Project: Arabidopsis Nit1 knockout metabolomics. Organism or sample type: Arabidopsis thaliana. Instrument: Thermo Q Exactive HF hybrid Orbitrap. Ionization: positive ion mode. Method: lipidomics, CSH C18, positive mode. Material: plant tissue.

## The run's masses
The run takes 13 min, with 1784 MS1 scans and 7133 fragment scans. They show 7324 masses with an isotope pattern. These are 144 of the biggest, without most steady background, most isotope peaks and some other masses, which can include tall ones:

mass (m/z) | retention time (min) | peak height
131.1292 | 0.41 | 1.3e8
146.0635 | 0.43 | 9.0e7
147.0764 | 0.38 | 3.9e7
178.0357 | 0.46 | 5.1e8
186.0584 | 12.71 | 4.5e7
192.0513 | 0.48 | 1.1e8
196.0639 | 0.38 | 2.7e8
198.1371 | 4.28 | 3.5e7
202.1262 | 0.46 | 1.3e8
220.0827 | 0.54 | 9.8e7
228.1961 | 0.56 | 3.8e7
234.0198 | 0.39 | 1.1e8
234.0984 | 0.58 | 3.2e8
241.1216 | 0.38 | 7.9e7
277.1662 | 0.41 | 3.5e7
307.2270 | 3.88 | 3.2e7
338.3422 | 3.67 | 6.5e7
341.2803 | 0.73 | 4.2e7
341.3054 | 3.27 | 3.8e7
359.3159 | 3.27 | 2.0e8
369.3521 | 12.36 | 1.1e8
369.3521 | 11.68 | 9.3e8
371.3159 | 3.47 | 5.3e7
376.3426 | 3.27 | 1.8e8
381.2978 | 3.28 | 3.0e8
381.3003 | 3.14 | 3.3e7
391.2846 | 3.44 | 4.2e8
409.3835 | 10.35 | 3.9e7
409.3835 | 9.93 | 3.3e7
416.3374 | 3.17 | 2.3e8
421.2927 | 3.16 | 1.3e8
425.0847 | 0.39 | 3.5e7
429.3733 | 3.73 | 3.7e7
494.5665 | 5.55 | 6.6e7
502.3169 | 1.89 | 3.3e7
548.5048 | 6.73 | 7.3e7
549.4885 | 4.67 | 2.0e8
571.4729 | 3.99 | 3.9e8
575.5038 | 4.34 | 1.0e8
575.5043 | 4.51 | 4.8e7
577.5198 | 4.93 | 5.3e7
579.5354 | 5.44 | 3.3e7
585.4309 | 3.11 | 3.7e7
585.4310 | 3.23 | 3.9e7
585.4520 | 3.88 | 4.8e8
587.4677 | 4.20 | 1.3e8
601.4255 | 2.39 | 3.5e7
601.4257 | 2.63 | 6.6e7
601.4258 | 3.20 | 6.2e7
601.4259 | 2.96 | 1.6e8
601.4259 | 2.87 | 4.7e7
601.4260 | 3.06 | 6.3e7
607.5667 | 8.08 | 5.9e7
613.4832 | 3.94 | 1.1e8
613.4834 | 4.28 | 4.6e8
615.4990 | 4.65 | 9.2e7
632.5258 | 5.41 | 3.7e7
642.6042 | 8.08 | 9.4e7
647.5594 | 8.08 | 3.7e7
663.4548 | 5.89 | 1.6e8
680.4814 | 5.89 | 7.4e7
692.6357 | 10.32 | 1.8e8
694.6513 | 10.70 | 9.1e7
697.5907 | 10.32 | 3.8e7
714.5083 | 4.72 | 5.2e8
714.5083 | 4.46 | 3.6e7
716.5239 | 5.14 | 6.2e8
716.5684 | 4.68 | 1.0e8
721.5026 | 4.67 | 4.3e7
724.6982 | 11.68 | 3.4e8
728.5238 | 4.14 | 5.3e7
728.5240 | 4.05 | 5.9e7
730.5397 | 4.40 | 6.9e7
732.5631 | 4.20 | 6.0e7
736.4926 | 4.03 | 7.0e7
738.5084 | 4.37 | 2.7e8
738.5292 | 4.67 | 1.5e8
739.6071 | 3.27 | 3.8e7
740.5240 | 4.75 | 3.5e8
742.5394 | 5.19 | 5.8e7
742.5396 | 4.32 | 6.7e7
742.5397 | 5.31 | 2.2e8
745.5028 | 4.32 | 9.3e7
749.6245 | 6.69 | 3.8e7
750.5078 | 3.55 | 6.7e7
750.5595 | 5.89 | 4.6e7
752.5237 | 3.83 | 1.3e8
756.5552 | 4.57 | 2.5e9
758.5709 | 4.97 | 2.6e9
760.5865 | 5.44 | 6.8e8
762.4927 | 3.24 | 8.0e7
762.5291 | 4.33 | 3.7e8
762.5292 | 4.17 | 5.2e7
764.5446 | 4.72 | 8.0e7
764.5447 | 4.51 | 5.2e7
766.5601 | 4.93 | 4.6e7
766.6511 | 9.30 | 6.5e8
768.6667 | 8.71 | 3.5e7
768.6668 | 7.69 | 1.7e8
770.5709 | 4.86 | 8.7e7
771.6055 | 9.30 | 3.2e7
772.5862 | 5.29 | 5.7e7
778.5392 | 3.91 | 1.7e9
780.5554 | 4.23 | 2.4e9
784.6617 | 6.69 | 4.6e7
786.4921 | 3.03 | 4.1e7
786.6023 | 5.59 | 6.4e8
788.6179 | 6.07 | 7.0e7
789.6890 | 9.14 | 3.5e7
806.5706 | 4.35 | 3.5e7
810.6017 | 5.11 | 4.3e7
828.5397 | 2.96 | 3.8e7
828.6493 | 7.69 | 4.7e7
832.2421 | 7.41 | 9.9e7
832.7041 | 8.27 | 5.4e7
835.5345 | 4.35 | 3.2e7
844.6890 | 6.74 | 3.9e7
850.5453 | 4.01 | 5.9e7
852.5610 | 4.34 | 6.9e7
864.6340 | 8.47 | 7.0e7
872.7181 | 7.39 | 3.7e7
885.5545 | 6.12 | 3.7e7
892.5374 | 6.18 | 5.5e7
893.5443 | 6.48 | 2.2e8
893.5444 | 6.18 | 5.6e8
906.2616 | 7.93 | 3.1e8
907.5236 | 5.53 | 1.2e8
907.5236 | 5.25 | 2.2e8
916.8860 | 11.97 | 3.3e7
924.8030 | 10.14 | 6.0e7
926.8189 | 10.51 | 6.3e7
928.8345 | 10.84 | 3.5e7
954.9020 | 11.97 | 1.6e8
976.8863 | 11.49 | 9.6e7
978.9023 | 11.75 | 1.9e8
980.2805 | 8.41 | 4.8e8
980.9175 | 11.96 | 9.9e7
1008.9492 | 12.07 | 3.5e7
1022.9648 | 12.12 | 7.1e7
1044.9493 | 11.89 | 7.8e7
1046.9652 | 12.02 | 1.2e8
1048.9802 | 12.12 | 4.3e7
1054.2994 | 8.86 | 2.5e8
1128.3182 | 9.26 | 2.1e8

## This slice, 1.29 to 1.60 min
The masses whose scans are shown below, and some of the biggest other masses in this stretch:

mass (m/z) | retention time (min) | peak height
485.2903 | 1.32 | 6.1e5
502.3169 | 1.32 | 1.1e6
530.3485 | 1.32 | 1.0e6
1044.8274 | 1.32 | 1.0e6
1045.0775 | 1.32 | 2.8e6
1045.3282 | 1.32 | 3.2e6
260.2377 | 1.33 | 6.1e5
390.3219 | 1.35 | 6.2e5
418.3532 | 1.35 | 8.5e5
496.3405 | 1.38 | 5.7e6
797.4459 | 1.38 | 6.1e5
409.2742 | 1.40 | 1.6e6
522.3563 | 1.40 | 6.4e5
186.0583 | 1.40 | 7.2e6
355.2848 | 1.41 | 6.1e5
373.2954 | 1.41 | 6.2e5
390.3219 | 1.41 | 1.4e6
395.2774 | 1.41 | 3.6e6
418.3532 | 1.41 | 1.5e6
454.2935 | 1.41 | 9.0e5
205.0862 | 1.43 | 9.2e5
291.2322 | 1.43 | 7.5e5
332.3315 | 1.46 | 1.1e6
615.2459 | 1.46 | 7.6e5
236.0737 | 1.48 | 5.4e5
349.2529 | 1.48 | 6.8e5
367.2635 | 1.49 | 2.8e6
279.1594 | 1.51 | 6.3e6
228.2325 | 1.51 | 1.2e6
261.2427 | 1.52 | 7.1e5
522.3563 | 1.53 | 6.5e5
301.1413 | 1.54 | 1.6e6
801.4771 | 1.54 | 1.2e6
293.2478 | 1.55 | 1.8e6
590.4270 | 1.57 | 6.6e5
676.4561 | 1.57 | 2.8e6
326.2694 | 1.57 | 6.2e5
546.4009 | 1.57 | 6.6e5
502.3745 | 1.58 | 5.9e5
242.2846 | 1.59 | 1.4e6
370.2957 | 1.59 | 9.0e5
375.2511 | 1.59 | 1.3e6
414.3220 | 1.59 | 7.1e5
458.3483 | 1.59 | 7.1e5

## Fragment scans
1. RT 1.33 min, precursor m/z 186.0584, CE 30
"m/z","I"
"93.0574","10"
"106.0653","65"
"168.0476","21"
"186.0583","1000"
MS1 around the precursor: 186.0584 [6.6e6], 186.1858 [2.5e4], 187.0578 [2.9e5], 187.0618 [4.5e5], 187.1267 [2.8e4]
Best ion formula, uncertain: C8H12NO2S+. This spectrum alone may not be enough to confirm it.
Annotated peaks:
- 186.0583 = C8H12NO2S+ (precursor)
- 168.0476 = C8H10NOS+
- 106.0653 = C7H8N+
- 93.0574 = C6H7N+•

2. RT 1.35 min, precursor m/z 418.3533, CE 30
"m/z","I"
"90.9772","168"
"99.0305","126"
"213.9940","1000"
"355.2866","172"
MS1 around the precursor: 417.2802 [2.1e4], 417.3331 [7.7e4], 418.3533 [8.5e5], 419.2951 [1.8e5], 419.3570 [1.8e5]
Best ion formula, uncertain: C23H48NO5+. This scan alone may not settle the call. Much of the strong signal is not assigned to this ion.

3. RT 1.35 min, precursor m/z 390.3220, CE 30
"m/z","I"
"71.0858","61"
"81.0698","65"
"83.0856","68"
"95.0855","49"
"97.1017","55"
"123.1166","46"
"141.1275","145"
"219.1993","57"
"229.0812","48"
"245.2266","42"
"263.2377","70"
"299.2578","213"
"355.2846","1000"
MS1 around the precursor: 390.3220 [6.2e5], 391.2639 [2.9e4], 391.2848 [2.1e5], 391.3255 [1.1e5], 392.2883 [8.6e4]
Tentatively the lipid MG 18:1;O (C21H40O5, [M+NH4]+).
Annotated peaks:
- 355.2846 = C21H39O4+
- 299.2578 = C18H35O3+
- 263.2377 = C18H31O+
- 245.2266 = C18H29+
- 141.1275 = C9H17O+
- 123.1166 = C9H15+
- 97.1017 = C7H13+
- 95.0855 = C7H11+
- 83.0856 = C6H11+
- 81.0698 = C6H9+
- 71.0858 = C5H11+

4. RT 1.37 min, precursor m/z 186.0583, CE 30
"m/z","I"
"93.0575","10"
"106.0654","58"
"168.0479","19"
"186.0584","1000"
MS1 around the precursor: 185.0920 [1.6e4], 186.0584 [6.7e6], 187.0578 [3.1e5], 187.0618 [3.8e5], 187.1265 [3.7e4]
Best ion formula, uncertain: C8H12NO2S+. This spectrum alone may not be enough to confirm it.
Annotated peaks:
- 186.0584 = C8H12NO2S+ (precursor)
- 168.0479 = C8H10NOS+
- 106.0654 = C7H8N+
- 93.0575 = C6H7N+•

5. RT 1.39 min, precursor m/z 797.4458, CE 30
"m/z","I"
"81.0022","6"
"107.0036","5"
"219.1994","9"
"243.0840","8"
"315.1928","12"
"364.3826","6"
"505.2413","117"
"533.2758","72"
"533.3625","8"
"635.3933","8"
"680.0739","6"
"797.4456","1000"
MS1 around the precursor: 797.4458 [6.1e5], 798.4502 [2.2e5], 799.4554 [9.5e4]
Likely formula C43H66O12 ([M+Na]+, ion C43H66NaO12+).
Annotated peaks:
- 797.4456 = C43H66NaO12+ (precursor)
- 635.3933 = C37H56NaO7+
- 533.2758 = C29H41O9+
- 505.2413 = C25H38NaO9+
- 315.1928 = C18H28NaO3+
- 243.0840 = C9H16NaO6+
Structure candidates for C43H66O12 [M+Na]+, most likely first:
- arabidopside A, CCC=CCC1C(=O)C=CC1CCCCCCCC(=O)OCC(COC1OC(CO)C(O)C(O)C1O)OC(=O)CCCCCC1C=CC(=O)C1CC=CCC: 0.43
- CCC=CCC1C(=O)C=CC1CCCCCCCC(=O)OC(COC(=O)CCCCCC1C=CC(=O)C1CC=CCC)COC1OC(CO)C(O)C(O)C1O (in silico): 0.06
- not listed: 0.51

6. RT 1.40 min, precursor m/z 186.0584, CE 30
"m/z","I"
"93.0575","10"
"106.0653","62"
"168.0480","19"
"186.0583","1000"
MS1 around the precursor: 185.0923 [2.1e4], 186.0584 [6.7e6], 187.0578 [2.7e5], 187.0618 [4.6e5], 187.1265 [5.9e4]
Best ion formula, uncertain: C8H12NO2S+. This spectrum alone may not be enough to confirm it.
Annotated peaks:
- 186.0583 = C8H12NO2S+ (precursor)
- 168.0480 = C8H10NOS+
- 106.0653 = C7H8N+
- 93.0575 = C6H7N+•

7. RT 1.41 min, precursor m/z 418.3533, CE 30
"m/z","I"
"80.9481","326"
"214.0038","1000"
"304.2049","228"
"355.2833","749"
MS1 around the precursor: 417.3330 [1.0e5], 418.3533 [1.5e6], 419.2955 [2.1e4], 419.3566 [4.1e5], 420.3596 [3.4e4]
Best ion formula, uncertain: C23H48NO5+. This scan alone may not settle the call. Much of the strong signal is not assigned to this ion.

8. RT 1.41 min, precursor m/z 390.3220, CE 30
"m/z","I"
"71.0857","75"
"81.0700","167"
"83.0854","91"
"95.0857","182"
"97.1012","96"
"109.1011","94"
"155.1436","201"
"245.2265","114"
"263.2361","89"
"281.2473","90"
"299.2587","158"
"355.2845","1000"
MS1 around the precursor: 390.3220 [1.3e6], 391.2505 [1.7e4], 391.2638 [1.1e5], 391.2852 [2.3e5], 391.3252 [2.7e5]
Probably MG 18:1;O, C21H40O5, as [M+NH4]+.
Annotated peaks:
- 355.2845 = C21H39O4+
- 299.2587 = C18H35O3+
- 281.2473 = C18H33O2+
- 245.2265 = C18H29+
- 155.1436 = C10H19O+
- 109.1011 = C8H13+
- 97.1012 = C7H13+
- 95.0857 = C7H11+
- 83.0854 = C6H11+
- 81.0700 = C6H9+
- 71.0857 = C5H11+

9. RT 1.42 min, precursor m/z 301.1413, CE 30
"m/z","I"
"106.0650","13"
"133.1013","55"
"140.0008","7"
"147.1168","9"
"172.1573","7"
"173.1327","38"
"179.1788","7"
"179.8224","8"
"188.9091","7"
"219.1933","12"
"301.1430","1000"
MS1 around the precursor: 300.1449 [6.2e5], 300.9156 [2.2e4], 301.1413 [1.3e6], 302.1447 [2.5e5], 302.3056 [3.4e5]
[M+Na]+ of C16H22O4; a weak lead is Dibutyl phthalate, CCCCOC(=O)c1ccccc1C(=O)OCCCC or something close to it. Likely class: Benzene and substituted derivatives. This ion alone may not settle the call.
Annotated peaks:
- 301.1430 = C16H22NaO4+ (precursor)
- 173.1327 = C13H17+
- 147.1168 = C11H15+
- 133.1013 = C10H13+

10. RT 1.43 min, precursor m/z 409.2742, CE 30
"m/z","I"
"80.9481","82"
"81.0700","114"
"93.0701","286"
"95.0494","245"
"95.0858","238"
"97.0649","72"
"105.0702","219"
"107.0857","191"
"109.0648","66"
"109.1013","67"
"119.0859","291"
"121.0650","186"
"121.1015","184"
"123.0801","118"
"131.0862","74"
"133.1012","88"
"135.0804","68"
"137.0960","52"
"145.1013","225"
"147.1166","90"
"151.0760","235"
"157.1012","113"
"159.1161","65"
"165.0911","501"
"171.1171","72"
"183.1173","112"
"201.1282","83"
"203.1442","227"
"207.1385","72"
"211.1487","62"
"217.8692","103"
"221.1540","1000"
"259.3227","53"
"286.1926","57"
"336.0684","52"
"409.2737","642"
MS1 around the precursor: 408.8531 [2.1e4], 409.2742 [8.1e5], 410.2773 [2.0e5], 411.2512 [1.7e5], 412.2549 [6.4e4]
Likely formula C27H36O3 ([M+H]+, ion C27H37O3+).
Annotated peaks:
- 409.2737 = C27H37O3+ (precursor)
- 221.1540 = C14H21O2+
- 211.1487 = C16H19+
- 207.1385 = C13H19O2+
- 203.1442 = C14H19O+
- 201.1282 = C14H17O+
- 183.1173 = C14H15+
- 171.1171 = C13H15+
- 165.0911 = C10H13O2+
- 159.1161 = C12H15+
- 157.1012 = C12H13+
- 151.0760 = C9H11O2+
- 147.1166 = C11H15+
- 145.1013 = C11H13+
- 137.0960 = C9H13O+
- 135.0804 = C9H11O+
- 133.1012 = C10H13+
- 131.0862 = C10H11+
- 123.0801 = C8H11O+
- 121.0650 = C8H9O+
- 119.0859 = C9H11+
- 109.1013 = C8H13+
- 109.0648 = C7H9O+
- 107.0857 = C8H11+
- 105.0702 = C8H9+
- 97.0649 = C6H9O+
- 95.0858 = C7H11+
- 95.0494 = C6H7O+
- 93.0701 = C7H9+
- 81.0700 = C6H9+
Structure candidates for C27H36O3 [M+H]+, most likely first:
- Apo-10'-violaxanthal, CC(C=CC=O)=CC=CC=C(C)C=CC=C(C)C=CC12OC1(C)CC(O)CC2(C)C: 0.23
- CC(C=CC=O)=CC=CC=C(C)C=CC=C(C)C1C=C2C(C)(C)CC(O)CC2(C)O1 (in silico): 0.05
- CC(=O)CCCC(C)(C)C(=O)C=CC(C)=CC=CC(C)=CC=CC=C(C)C=CC=O: 0.03
- not listed: 0.69

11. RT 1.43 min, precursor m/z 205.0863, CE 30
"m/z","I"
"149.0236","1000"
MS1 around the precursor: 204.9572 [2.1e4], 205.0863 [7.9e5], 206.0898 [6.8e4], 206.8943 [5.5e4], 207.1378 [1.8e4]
Best ion formula, uncertain: C12H13O3+.
Annotated peaks:
- 149.0236 = C8H5O3+

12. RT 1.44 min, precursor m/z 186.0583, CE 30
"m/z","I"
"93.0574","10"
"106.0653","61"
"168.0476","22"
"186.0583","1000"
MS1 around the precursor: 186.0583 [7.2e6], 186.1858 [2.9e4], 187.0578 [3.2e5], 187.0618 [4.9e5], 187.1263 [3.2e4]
Best ion formula, uncertain: C8H12NO2S+. This spectrum alone may not be enough to confirm it.
Annotated peaks:
- 186.0583 = C8H12NO2S+ (precursor)
- 168.0476 = C8H10NOS+
- 106.0653 = C7H8N+
- 93.0574 = C6H7N+•

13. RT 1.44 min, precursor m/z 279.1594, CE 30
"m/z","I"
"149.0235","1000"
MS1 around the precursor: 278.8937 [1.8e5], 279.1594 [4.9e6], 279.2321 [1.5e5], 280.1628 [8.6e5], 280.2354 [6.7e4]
[M+H]+ of C16H22O4; a weak lead is Dibutyl phthalate, CCCCOC(=O)c1ccccc1C(=O)OCCCC or something close to it. Likely class: Benzene and substituted derivatives.
Annotated peaks:
- 149.0235 = C8H5O3+
Structure candidates for C16H22O4 [M+H]+, most likely first:
- Dibutyl phthalate, CCCCOC(=O)c1ccccc1C(=O)OCCCC: 0.47
- Diisobutyl phthalate, CC(C)COC(=O)c1ccccc1C(=O)OCC(C)C: 0.05
- Octyl hydrogen phthalate, CCCCCCCCOC(=O)c1ccccc1C(=O)O: 0.04
- not listed: 0.44

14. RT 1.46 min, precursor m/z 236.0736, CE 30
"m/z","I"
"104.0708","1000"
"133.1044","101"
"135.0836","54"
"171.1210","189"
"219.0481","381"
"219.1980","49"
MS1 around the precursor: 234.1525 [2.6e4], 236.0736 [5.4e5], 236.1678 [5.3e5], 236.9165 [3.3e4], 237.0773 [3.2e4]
Losses from the precursor: NH3 to 219.0481. By mass alone: 104.0708 C4H10NO2+.

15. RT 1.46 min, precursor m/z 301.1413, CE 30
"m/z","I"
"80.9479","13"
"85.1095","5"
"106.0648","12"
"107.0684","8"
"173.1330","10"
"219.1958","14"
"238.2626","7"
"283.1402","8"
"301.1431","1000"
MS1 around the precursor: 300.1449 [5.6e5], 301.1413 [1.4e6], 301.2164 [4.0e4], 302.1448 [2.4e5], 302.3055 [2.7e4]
The ion is C16H22NaO4+. This ion alone may not settle the call.

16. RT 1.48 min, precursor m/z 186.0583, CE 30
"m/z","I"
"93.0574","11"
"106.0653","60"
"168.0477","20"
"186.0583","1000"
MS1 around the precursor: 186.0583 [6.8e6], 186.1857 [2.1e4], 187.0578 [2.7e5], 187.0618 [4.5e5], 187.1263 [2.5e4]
Best ion formula, uncertain: C8H12NO2S+. This spectrum alone may not be enough to confirm it.
Annotated peaks:
- 186.0583 = C8H12NO2S+ (precursor)
- 168.0477 = C8H10NOS+
- 106.0653 = C7H8N+
- 93.0574 = C6H7N+•

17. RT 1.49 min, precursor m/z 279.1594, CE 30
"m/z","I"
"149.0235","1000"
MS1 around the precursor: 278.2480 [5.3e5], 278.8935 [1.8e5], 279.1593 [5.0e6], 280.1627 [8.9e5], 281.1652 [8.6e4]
[M+H]+ of C16H22O4; a weak lead is Dibutyl phthalate, CCCCOC(=O)c1ccccc1C(=O)OCCCC or something close to it. Likely class: Benzene and substituted derivatives.
Annotated peaks:
- 149.0235 = C8H5O3+
Structure candidates for C16H22O4 [M+H]+, most likely first:
- Dibutyl phthalate, CCCCOC(=O)c1ccccc1C(=O)OCCCC: 0.47
- Diisobutyl phthalate, CC(C)COC(=O)c1ccccc1C(=O)OCC(C)C: 0.05
- Octyl hydrogen phthalate, CCCCCCCCOC(=O)c1ccccc1C(=O)O: 0.04
- not listed: 0.44

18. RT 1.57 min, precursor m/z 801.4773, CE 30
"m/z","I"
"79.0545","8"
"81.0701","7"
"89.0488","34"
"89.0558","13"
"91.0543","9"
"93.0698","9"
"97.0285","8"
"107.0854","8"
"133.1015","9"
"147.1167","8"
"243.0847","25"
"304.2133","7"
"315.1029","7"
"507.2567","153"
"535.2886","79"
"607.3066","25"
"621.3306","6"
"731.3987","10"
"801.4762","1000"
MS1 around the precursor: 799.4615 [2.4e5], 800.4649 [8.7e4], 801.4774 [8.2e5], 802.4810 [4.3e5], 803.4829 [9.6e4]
By mass alone: 147.1167 C11H15+, 133.1015 C10H13+, 107.0854 C8H11+, 97.0285 C5H5O2+, 93.0698 C7H9+, 91.0543 C7H7+, 79.0545 C6H7+.

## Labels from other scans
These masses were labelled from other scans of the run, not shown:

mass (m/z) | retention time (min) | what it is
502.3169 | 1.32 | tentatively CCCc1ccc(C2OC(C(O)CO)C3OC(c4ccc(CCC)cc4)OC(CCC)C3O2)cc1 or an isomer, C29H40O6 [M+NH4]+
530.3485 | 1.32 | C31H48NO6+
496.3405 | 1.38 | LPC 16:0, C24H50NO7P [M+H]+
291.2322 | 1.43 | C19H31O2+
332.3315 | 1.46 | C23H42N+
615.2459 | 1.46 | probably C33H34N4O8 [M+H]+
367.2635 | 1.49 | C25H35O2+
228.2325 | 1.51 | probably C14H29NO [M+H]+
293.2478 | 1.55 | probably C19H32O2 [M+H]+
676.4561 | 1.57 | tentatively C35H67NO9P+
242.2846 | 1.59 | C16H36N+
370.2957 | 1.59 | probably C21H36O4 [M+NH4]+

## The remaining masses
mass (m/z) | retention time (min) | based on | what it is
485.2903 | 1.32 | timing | probably [M+H]+ of the molecule that gives 502.3169 (C29H40O6)
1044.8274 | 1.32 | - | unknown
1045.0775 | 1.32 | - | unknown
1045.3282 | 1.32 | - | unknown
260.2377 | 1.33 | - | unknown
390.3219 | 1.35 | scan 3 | tentatively MG 18:1;O, C21H40O5 [M+NH4]+
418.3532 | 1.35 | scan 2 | tentatively C23H48NO5+ (the spectrum may be mixed)
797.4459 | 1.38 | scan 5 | probably C43H66O12 [M+Na]+
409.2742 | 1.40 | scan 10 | probably C27H36O3 [M+H]+
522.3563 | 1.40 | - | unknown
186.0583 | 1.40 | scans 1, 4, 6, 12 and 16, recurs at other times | tentatively C8H12NO2S+ (perhaps background, or a peak's tail)
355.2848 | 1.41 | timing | probably [M+H-H2O]+ of the molecule that gives 390.3219 (likely MG 18:1;O)
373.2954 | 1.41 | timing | probably [M+H]+ of the molecule that gives 390.3219 (likely MG 18:1;O)
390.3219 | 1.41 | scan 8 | likely MG 18:1;O, C21H40O5 [M+NH4]+
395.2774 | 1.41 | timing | probably [M+Na]+ of the molecule that gives 390.3219 (likely MG 18:1;O)
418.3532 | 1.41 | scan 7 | tentatively C23H48NO5+ (the spectrum may be mixed)
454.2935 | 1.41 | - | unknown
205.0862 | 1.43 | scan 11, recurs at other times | tentatively C12H13O3+ (perhaps background, or a peak's tail)
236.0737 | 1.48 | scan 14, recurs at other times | unknown (perhaps background, or a peak's tail)
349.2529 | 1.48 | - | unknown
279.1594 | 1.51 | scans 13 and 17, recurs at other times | tentatively Dibutyl phthalate or an isomer, C16H22O4 [M+H]+, usually a lab contaminant (perhaps background, or a peak's tail)
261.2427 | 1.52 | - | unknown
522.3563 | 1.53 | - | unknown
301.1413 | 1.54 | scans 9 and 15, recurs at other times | tentatively Dibutyl phthalate or an isomer, C16H22O4 [M+Na]+, usually a lab contaminant (perhaps background, or a peak's tail)
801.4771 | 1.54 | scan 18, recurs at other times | unknown (perhaps background, or a peak's tail)
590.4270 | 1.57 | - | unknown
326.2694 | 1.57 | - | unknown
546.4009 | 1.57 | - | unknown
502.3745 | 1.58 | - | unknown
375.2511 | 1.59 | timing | probably [M+Na]+ of the molecule that gives 370.2957 (C21H36O4)
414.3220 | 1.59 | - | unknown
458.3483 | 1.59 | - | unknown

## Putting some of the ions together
- At 1.32 min, 2 masses probably come from one molecule, tentatively CCCc1ccc(C2OC(C(O)CO)C3OC(c4ccc(CCC)cc4)OC(CCC)C3O2)cc1 or an isomer (C29H40O6): 502.3169 [M+NH4]+ and 485.2903 [M+H]+.
- At 1.41 min, 4 masses probably come from one molecule, likely MG 18:1;O (C21H40O5): 390.3219 [M+NH4]+, 373.2954 [M+H]+, 395.2774 [M+Na]+ and 355.2848 [M+H-H2O]+.
- At 1.59 min, 2 masses probably come from one molecule, C21H36O4: 370.2957 [M+NH4]+ and 375.2511 [M+Na]+.